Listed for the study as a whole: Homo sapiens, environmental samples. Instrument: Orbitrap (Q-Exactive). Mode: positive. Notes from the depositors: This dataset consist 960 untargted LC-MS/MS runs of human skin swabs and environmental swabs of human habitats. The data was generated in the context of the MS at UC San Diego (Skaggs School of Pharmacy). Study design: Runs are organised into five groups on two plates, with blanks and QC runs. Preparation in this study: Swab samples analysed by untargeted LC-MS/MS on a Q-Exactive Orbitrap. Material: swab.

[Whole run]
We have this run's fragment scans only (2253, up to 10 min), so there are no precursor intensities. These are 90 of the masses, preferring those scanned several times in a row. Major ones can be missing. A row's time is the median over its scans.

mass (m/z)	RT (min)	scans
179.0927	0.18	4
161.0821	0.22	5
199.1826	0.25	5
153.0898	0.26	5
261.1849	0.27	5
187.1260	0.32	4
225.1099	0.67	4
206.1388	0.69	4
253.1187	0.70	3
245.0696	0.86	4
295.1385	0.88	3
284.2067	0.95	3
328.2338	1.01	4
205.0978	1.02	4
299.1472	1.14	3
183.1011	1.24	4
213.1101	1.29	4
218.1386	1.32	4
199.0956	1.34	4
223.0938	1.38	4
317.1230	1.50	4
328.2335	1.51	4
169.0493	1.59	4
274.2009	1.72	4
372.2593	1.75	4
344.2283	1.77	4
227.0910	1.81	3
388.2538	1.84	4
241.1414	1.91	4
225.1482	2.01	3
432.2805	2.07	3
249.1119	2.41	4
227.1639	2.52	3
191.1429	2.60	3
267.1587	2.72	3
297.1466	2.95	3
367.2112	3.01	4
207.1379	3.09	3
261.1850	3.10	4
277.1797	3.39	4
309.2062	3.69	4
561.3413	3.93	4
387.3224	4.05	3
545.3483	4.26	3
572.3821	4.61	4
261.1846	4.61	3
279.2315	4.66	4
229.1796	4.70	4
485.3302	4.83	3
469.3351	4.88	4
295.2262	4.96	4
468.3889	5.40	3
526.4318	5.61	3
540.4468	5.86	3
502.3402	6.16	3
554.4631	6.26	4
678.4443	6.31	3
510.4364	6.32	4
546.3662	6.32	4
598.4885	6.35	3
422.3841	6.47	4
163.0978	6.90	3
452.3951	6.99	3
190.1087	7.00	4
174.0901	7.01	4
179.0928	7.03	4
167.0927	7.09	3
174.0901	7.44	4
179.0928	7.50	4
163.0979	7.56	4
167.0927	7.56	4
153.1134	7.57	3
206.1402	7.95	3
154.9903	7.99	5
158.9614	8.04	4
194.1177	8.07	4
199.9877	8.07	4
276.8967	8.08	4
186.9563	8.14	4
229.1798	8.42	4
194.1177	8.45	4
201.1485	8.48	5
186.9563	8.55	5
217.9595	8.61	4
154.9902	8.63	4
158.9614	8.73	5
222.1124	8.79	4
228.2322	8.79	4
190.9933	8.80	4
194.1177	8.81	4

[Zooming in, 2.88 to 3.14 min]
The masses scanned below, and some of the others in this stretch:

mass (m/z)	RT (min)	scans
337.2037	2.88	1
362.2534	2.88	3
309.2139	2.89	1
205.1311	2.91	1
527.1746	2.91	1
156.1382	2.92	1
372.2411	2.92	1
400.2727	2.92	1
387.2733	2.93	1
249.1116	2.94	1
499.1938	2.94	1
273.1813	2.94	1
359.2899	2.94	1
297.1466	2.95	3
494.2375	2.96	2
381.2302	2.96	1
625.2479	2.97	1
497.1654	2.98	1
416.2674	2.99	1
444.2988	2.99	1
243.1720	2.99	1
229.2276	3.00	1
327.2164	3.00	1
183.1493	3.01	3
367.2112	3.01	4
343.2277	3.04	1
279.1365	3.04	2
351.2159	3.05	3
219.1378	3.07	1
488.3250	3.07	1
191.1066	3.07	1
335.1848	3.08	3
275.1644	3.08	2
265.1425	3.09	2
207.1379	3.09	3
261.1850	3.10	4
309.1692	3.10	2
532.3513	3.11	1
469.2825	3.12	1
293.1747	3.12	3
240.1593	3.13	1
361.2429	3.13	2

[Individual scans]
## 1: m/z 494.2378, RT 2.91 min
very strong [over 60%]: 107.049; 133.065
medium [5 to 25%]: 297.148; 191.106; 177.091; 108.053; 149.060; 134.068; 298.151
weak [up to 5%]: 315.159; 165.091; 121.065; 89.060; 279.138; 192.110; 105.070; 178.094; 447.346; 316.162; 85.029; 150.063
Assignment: 1,7-bis(4-hydroxyphenyl)-5-[(2R,3R,4S,5S,6R)-3,4,5-trihydroxy-6-(hydroxymethyl)oxan-2-yl]oxyheptan-3-one, C25H32O9, [M+NH4]+, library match (level 2). SMILES O=C(CCc1ccc(O)cc1)CC(CCc1ccc(O)cc1)OC1OC(CO)C(O)C(O)C1O A positional isomer or stereoisomer could give the same spectrum. (Phenylpropanoids and polyketides > Diarylheptanoids).
Fragment ions: 85.029 C4H5O2+ | 105.070 C8H9+ | 107.049 C7H7O+ | 121.065 C8H9O+ | 133.065 C9H9O+ | 149.060 C9H9O2+ | 165.091 C10H13O2+ | 177.091 C11H13O2+ | 191.106 C12H15O2+ | 297.148 C19H21O3+ (loss of C6H15NO6) | 315.159 C19H23O4+ (loss of C6H13NO5)

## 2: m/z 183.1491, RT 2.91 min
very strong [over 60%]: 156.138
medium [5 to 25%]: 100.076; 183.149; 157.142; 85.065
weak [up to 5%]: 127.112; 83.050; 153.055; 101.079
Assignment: Ion formula C10H19N2O+; adduct and structure open. Confidence 1.00.
Fragment ions: 85.065 C5H9O+ (loss of C5H10N2) | 100.076 C5H10NO+ (loss of C5H9N) | 156.138 C9H18NO+ (loss of HCN) | 183.149 C10H19N2O+ precursor

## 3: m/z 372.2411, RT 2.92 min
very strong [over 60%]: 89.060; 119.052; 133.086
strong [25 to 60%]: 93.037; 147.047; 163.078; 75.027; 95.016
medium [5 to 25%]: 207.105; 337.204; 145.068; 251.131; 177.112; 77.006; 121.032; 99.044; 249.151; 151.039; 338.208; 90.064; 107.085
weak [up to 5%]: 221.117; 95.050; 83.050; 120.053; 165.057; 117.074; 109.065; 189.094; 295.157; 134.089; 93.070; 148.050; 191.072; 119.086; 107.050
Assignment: Mass differences fit H2O + NH3 to 337.204. Small ions: 133.086 C6H13O3+, 107.085 C8H11+, 99.044 C5H7O2+, 89.060 C4H9O2+.

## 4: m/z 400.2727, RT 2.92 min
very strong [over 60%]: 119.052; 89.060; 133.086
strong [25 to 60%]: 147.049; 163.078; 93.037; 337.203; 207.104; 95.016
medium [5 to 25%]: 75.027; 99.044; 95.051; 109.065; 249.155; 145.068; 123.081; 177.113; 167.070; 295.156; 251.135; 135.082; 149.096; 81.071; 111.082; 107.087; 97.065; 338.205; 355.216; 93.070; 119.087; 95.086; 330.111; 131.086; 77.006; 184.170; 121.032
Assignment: Small ions: 149.096 C10H13O+, 133.086 C6H13O3+, 131.086 C10H11+, 109.065 C7H9O+, 99.044 C5H7O2+, 97.065 C6H9O+, 95.086 C7H11+, 93.070 C7H9+, 89.060 C4H9O2+.

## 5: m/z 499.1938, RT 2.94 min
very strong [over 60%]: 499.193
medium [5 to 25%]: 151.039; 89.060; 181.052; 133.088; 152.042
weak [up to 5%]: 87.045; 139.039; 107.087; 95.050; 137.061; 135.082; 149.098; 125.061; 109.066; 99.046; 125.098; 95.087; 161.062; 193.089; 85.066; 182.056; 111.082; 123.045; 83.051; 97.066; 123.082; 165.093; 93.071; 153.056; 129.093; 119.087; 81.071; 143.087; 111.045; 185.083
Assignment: Comes out with scan 1, and the two masses fit one molecule, C25H32O9, as [M+NH4]+ there and [M+Na]+ here. From this scan alone: Small ions: 139.039 C7H7O3+, 95.050 C6H7O+, 89.060 C4H9O2+, 87.045 C4H7O2+.

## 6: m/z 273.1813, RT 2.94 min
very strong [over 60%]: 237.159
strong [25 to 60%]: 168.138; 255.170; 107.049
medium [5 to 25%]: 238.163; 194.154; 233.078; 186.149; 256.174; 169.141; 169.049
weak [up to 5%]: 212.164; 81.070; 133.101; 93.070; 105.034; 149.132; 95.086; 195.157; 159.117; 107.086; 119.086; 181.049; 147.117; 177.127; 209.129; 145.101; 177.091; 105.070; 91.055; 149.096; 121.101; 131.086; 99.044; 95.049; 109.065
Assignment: Tentative composition C13H25N2O4+. Confidence 0.62.
Fragment ions: 107.049 C7H7O+ | 168.138 C10H18NO+ (loss of C3H7NO3) | 186.149 C10H20NO2+ (loss of C3H5NO2) | 194.154 C12H20NO+ (loss of CH5NO3) | 212.164 C12H22NO2+ (loss of CH3NO2) | 237.159 C13H21N2O2+ (loss of 2 H2O) | 255.170 C13H23N2O3+ (loss of H2O)

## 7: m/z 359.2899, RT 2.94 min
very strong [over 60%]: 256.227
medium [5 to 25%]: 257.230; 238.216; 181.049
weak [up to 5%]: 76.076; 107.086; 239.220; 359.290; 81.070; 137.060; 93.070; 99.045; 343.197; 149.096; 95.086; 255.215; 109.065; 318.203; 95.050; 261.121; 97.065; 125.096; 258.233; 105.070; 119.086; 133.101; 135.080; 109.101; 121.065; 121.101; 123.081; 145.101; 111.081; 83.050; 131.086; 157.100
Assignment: Ranked ion formulas (unconfirmed): C19H39N2O4+ 0.44.

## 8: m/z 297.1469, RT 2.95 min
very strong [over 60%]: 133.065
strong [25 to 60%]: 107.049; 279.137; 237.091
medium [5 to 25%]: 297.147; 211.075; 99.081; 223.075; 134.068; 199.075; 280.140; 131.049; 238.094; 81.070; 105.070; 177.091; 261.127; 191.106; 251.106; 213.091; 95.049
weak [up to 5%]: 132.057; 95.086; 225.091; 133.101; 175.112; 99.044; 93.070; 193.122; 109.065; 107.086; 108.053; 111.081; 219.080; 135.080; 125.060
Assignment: Ion formula C19H21O3+; adduct and structure open. Confidence 1.00.
Fragment ions: 81.070 C6H9+ | 93.070 C7H9+ | 95.049 C6H7O+ | 95.086 C7H11+ | 99.044 C5H7O2+ (loss of C14H14O) | 99.081 C6H11O+ (loss of C13H10O2) | 105.070 C8H9+ (loss of C11H12O3) | 107.049 C7H7O+ (loss of C12H14O2) | 131.049 C9H7O+ (loss of C10H14O2) | 133.065 C9H9O+ (loss of C10H12O2) | 133.101 C10H13+ (loss of C9H8O3) | 175.112 C12H15O+ (loss of C7H6O2) | 177.091 C11H13O2+ (loss of C8H8O) | 191.106 C12H15O2+ (loss of C7H6O) | 193.122 C12H17O2+ (loss of C7H4O) | 199.075 C13H11O2+ (loss of C6H10O) | 211.075 C14H11O2+ (loss of C5H10O) | 213.091 C14H13O2+ (loss of C5H8O) | 223.075 C15H11O2+ (loss of C4H10O) | 225.091 C15H13O2+ (loss of C4H8O) | 237.091 C16H13O2+ (loss of C3H8O) | 251.106 C17H15O2+ (loss of C2H6O) | 261.127 C19H17O+ (loss of 2 H2O) | 279.137 C19H19O2+ (loss of H2O) | 297.147 C19H21O3+ precursor

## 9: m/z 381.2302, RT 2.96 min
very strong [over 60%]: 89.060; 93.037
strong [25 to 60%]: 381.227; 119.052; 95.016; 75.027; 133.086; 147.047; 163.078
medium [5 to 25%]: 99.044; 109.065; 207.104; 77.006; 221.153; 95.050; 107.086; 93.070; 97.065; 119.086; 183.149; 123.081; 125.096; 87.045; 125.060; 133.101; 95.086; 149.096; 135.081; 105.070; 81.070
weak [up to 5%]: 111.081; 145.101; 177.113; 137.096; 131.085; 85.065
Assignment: Ranked ion formulas (unconfirmed): C18H37O6S+ 0.82. Top candidate: [M+H]+ of C18H36O6S. Under C18H37O6S+: assigned ions: 177.113 C8H17O4+, 163.078 C7H15O2S+, 149.096 C10H13O+, 147.047 C6H11O2S+, 145.101 C11H13+, 137.096 C9H13O+, 135.081 C9H11O+, 133.101 C10H13+, 133.086 C6H13O3+, 131.085 C10H11+, 125.096 C8H13O+, 125.060 C7H9O2+, 119.086 C9H11+, 119.052 C5H11OS+, 111.081 C7H11O+, 109.065 C7H9O+, 107.086 C8H11+, 105.070 C8H9+, 99.044 C5H7O2+, 97.065 C6H9O+, 95.086 C7H11+, 95.050 C6H7O+, 95.016 C2H7O2S+, 93.070 C7H9+, 93.037 C3H9OS+, 89.060 C4H9O2+, 87.045 C4H7O2+, 85.065 C5H9O+, 81.070 C6H9+, 77.006 C2H5OS+, 75.027 C3H7S+.

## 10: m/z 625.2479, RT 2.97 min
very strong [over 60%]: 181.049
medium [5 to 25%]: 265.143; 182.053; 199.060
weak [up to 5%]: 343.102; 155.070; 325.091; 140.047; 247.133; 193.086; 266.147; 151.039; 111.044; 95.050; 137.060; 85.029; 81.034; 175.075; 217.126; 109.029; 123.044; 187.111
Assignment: Tentatively COc1cc(C(=O)OCC2OC(OC3CC4(C)COC(C)(C3)C4(O)C=CC(C)=CC(=O)O)C(O)C(O)C2O)cc(OC)c1O or a related isomer (C30H40O14, [M+H]+). Confidence 0.64. Likely class: Tannins.
Fragment ions: 181.049 C9H9O4+ | 199.060 C9H11O5+ | 265.143 C15H21O4+ | 343.102 C15H19O9+

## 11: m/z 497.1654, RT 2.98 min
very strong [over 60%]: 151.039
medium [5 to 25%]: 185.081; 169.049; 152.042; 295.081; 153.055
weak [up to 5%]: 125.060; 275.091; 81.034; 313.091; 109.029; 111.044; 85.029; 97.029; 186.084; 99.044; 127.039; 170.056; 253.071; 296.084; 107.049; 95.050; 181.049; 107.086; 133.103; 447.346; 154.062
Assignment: Tentatively COc1cc(C(=O)OCC2OC(Oc3cc(OC)c(OC)c(OC)c3)C(O)C(O)C2O)ccc1O or a related isomer (C23H28O12, [M+H]+). Confidence 0.53. Likely class: Tannins.
Fragment ions: 125.060 C7H9O2+ | 151.039 C8H7O3+ | 153.055 C8H9O3+ | 169.049 C8H9O4+ | 185.081 C9H13O4+ | 295.081 C14H15O7+

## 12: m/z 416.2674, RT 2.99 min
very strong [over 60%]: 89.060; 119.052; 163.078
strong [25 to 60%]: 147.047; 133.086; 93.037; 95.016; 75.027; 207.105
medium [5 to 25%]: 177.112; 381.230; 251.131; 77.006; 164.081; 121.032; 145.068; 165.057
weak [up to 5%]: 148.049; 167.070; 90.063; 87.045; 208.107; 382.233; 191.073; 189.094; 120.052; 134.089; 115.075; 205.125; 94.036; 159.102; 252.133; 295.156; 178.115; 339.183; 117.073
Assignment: Mass differences fit H2O + NH3 to 381.230. Small ions: 133.086 C6H13O3+, 89.060 C4H9O2+.

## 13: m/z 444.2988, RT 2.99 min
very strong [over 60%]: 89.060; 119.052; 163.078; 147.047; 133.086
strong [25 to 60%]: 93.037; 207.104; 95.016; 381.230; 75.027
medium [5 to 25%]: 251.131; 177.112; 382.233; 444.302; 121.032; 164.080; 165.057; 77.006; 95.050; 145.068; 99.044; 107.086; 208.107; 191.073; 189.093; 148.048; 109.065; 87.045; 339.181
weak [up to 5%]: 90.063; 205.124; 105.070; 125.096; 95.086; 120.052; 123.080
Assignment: Small ions: 133.086 C6H13O3+, 109.065 C7H9O+, 107.086 C8H11+, 99.044 C5H7O2+, 95.050 C6H7O+, 89.060 C4H9O2+, 87.045 C4H7O2+.

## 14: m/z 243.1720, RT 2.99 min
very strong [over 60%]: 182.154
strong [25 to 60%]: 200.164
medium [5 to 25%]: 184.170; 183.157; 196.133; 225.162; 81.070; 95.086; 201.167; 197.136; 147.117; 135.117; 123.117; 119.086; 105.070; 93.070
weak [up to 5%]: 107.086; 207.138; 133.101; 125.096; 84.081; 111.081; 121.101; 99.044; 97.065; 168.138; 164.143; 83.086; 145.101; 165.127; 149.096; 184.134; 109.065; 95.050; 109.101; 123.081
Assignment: Tentative composition C15H24NaO+. This ion alone may not settle the call. Much of the strong signal is not assigned to this ion.

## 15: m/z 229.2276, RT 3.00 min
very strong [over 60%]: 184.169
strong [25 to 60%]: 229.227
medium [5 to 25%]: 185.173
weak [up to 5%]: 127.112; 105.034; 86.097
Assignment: [M+H]+ of C13H28N2O, probably N-[3-(dimethylamino)propyl]octanamide, CCCCCCCC(=O)NCCCN(C)C. Confidence 0.78. Likely class: Fatty Acyls.
Candidates for C13H28N2O [M+H]+, with the chance of each: N-[3-(dimethylamino)propyl]octanamide, CCCCCCCC(=O)NCCCN(C)C: 78% | other: 22%
Fragment ions: 127.112 C8H15O+ (loss of C5H14N2) | 184.169 C11H22NO+ (loss of C2H7N) | 229.227 C13H29N2O+ precursor

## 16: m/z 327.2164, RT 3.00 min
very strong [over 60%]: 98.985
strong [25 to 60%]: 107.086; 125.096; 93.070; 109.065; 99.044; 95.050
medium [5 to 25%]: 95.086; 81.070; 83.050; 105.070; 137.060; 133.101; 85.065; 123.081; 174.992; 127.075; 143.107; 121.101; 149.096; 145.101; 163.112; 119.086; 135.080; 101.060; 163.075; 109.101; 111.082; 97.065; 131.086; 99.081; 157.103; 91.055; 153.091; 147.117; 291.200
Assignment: Likely formula C18H30O5 ([M+H]+, ion C18H31O5+). A better scan would help confirm this. Confidence 0.81.
Fragment ions: 81.070 C6H9+ | 83.050 C5H7O+ | 85.065 C5H9O+ | 91.055 C7H7+ | 93.070 C7H9+ | 95.050 C6H7O+ | 95.086 C7H11+ | 97.065 C6H9O+ | 99.044 C5H7O2+ | 99.081 C6H11O+ | 101.060 C5H9O2+ | 105.070 C8H9+ | 107.086 C8H11+ | 109.065 C7H9O+ | 109.101 C8H13+ | 119.086 C9H11+ | 121.101 C9H13+ | 125.096 C8H13O+ | 127.075 C7H11O2+ | 131.086 C10H11+ | 133.101 C10H13+ (loss of C8H18O5) | 135.080 C9H11O+ (loss of C9H20O4) | 137.060 C8H9O2+ (loss of C10H22O3) | 143.107 C8H15O2+ (loss of C10H16O3) | 145.101 C11H13+ | 147.117 C11H15+ (loss of C7H16O5) | 149.096 C10H13O+ (loss of C8H18O4) | 153.091 C9H13O2+ (loss of C9H18O3) | 163.075 C10H11O2+ | 163.112 C11H15O+ (loss of C7H16O4)

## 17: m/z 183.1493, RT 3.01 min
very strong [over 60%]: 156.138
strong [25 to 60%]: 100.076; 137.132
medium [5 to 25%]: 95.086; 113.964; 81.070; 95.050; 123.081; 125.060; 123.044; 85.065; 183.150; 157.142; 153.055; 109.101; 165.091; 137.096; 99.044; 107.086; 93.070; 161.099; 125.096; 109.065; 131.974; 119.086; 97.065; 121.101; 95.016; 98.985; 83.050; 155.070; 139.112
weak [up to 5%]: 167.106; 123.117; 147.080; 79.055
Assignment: Likely formula C10H18N2O ([M+H]+, ion C10H19N2O+). A better scan would help confirm this. Confidence 0.76.
Fragment ions: 79.055 C6H7+ (loss of C4H12N2O) | 81.070 C6H9+ (loss of C4H10N2O) | 83.050 C5H7O+ (loss of C5H12N2) | 85.065 C5H9O+ (loss of C5H10N2) | 93.070 C7H9+ (loss of C3H10N2O) | 95.050 C6H7O+ (loss of C4H12N2) | 95.086 C7H11+ (loss of C3H8N2O) | 97.065 C6H9O+ (loss of C4H10N2) | 100.076 C5H10NO+ (loss of C5H9N) | 107.086 C8H11+ (loss of C2H8N2O) | 109.065 C7H9O+ (loss of C3H10N2) | 109.101 C8H13+ (loss of C2H6N2O) | 119.086 C9H11+ | 121.101 C9H13+ (loss of CH6N2O) | 123.117 C9H15+ (loss of CH4N2O) | 125.096 C8H13O+ (loss of C2H6N2) | 137.096 C9H13O+ (loss of CH6N2) | 139.112 C9H15O+ (loss of CH4N2) | 156.138 C9H18NO+ (loss of HCN) | 183.150 C10H19N2O+ precursor

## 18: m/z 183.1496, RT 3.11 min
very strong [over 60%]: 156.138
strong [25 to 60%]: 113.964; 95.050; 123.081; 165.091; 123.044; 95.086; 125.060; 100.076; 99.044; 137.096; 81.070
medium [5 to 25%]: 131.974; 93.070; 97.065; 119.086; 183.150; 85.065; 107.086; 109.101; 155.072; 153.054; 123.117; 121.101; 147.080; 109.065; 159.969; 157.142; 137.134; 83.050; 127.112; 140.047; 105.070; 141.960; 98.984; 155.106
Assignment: Likely formula C10H18N2O ([M+H]+, ion C10H19N2O+). Confidence 0.79.
Fragment ions: 81.070 C6H9+ (loss of C4H10N2O) | 83.050 C5H7O+ (loss of C5H12N2) | 85.065 C5H9O+ (loss of C5H10N2) | 93.070 C7H9+ (loss of C3H10N2O) | 95.050 C6H7O+ (loss of C4H12N2) | 95.086 C7H11+ (loss of C3H8N2O) | 97.065 C6H9O+ (loss of C4H10N2) | 100.076 C5H10NO+ (loss of C5H9N) | 105.070 C8H9+ | 107.086 C8H11+ (loss of C2H8N2O) | 109.065 C7H9O+ (loss of C3H10N2) | 109.101 C8H13+ (loss of C2H6N2O) | 119.086 C9H11+ | 121.101 C9H13+ (loss of CH6N2O) | 123.117 C9H15+ (loss of CH4N2O) | 127.112 C8H15O+ (loss of C2H4N2) | 137.096 C9H13O+ (loss of CH6N2) | 156.138 C9H18NO+ (loss of HCN) | 183.150 C10H19N2O+ precursor

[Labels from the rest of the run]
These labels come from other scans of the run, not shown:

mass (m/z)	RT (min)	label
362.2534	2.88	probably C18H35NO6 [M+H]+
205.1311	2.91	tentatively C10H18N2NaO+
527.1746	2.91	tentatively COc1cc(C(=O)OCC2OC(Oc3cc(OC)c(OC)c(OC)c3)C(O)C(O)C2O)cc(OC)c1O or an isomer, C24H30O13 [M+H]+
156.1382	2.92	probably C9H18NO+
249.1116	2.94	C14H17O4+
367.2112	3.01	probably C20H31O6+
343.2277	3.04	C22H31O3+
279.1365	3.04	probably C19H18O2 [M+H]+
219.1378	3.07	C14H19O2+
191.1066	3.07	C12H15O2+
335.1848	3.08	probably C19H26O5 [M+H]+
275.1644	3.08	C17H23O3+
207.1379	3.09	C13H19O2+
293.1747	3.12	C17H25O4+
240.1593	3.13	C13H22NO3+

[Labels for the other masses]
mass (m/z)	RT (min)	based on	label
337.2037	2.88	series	likely a PEG-type polymer or detergent, one of a series 44.026 Da apart in neutral mass
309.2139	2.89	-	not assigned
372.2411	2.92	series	likely a PEG-type polymer or detergent, one of a series 44.026 Da apart in neutral mass
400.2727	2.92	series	likely a PEG-type polymer or detergent, one of a series 44.026 Da apart in neutral mass
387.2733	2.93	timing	probably [2M+Na]+ of the molecule that gives 183.1493 (C10H18N2O)
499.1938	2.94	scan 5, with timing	probably [M+Na]+ of the molecule that gives 494.2375 (C25H32O9)
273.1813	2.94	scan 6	tentatively C13H25N2O4+
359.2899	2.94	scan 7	not assigned
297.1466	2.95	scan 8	C19H21O3+
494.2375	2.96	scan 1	putatively 1,7-bis(4-hydroxyphenyl)-5-[(2R,3R,4S,5S,6R)-3,4,5-trihydroxy-6-(hydroxymethyl)oxan-2-yl]oxyheptan-3-one or an isomer, C25H32O9 [M+NH4]+
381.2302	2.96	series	likely a PEG-type polymer or detergent, one of a series 44.026 Da apart in neutral mass
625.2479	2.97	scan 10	tentatively COc1cc(C(=O)OCC2OC(OC3CC4(C)COC(C)(C3)C4(O)C=CC(C)=CC(=O)O)C(O)C(O)C2O)cc(OC)c1O or an isomer, C30H40O14 [M+H]+
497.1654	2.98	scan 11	tentatively COc1cc(C(=O)OCC2OC(Oc3cc(OC)c(OC)c(OC)c3)C(O)C(O)C2O)ccc1O or an isomer, C23H28O12 [M+H]+
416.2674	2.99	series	likely a PEG-type polymer or detergent, one of a series 44.026 Da apart in neutral mass
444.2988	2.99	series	likely a PEG-type polymer or detergent, one of a series 44.026 Da apart in neutral mass
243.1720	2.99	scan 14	tentatively C15H24NaO+ (the spectrum may be mixed)
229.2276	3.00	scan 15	likely N-[3-(dimethylamino)propyl]octanamide, C13H28N2O [M+H]+, usually a lab contaminant
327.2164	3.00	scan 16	probably C18H30O5 [M+H]+
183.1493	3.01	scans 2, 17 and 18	probably C10H18N2O [M+H]+
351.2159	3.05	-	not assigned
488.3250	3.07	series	likely a PEG-type polymer or detergent, one of a series 44.026 Da apart in neutral mass
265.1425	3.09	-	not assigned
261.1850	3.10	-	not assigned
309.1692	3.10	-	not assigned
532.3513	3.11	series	likely a PEG-type polymer or detergent, one of a series 44.026 Da apart in neutral mass
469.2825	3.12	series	likely a PEG-type polymer or detergent, one of a series 44.026 Da apart in neutral mass
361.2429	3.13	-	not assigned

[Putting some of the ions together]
- At 2.96 min, 2 masses probably come from one molecule, putatively 1,7-bis(4-hydroxyphenyl)-5-[(2R,3R,4S,5S,6R)-3,4,5-trihydroxy-6-(hydroxymethyl)oxan-2-yl]oxyheptan-3-one or an isomer (C25H32O9): 494.2375 [M+NH4]+ and 499.1938 [M+Na]+.
- At 3.01 min, 2 masses probably come from one molecule, C10H18N2O: 183.1493 [M+H]+ and 387.2733 [2M+Na]+.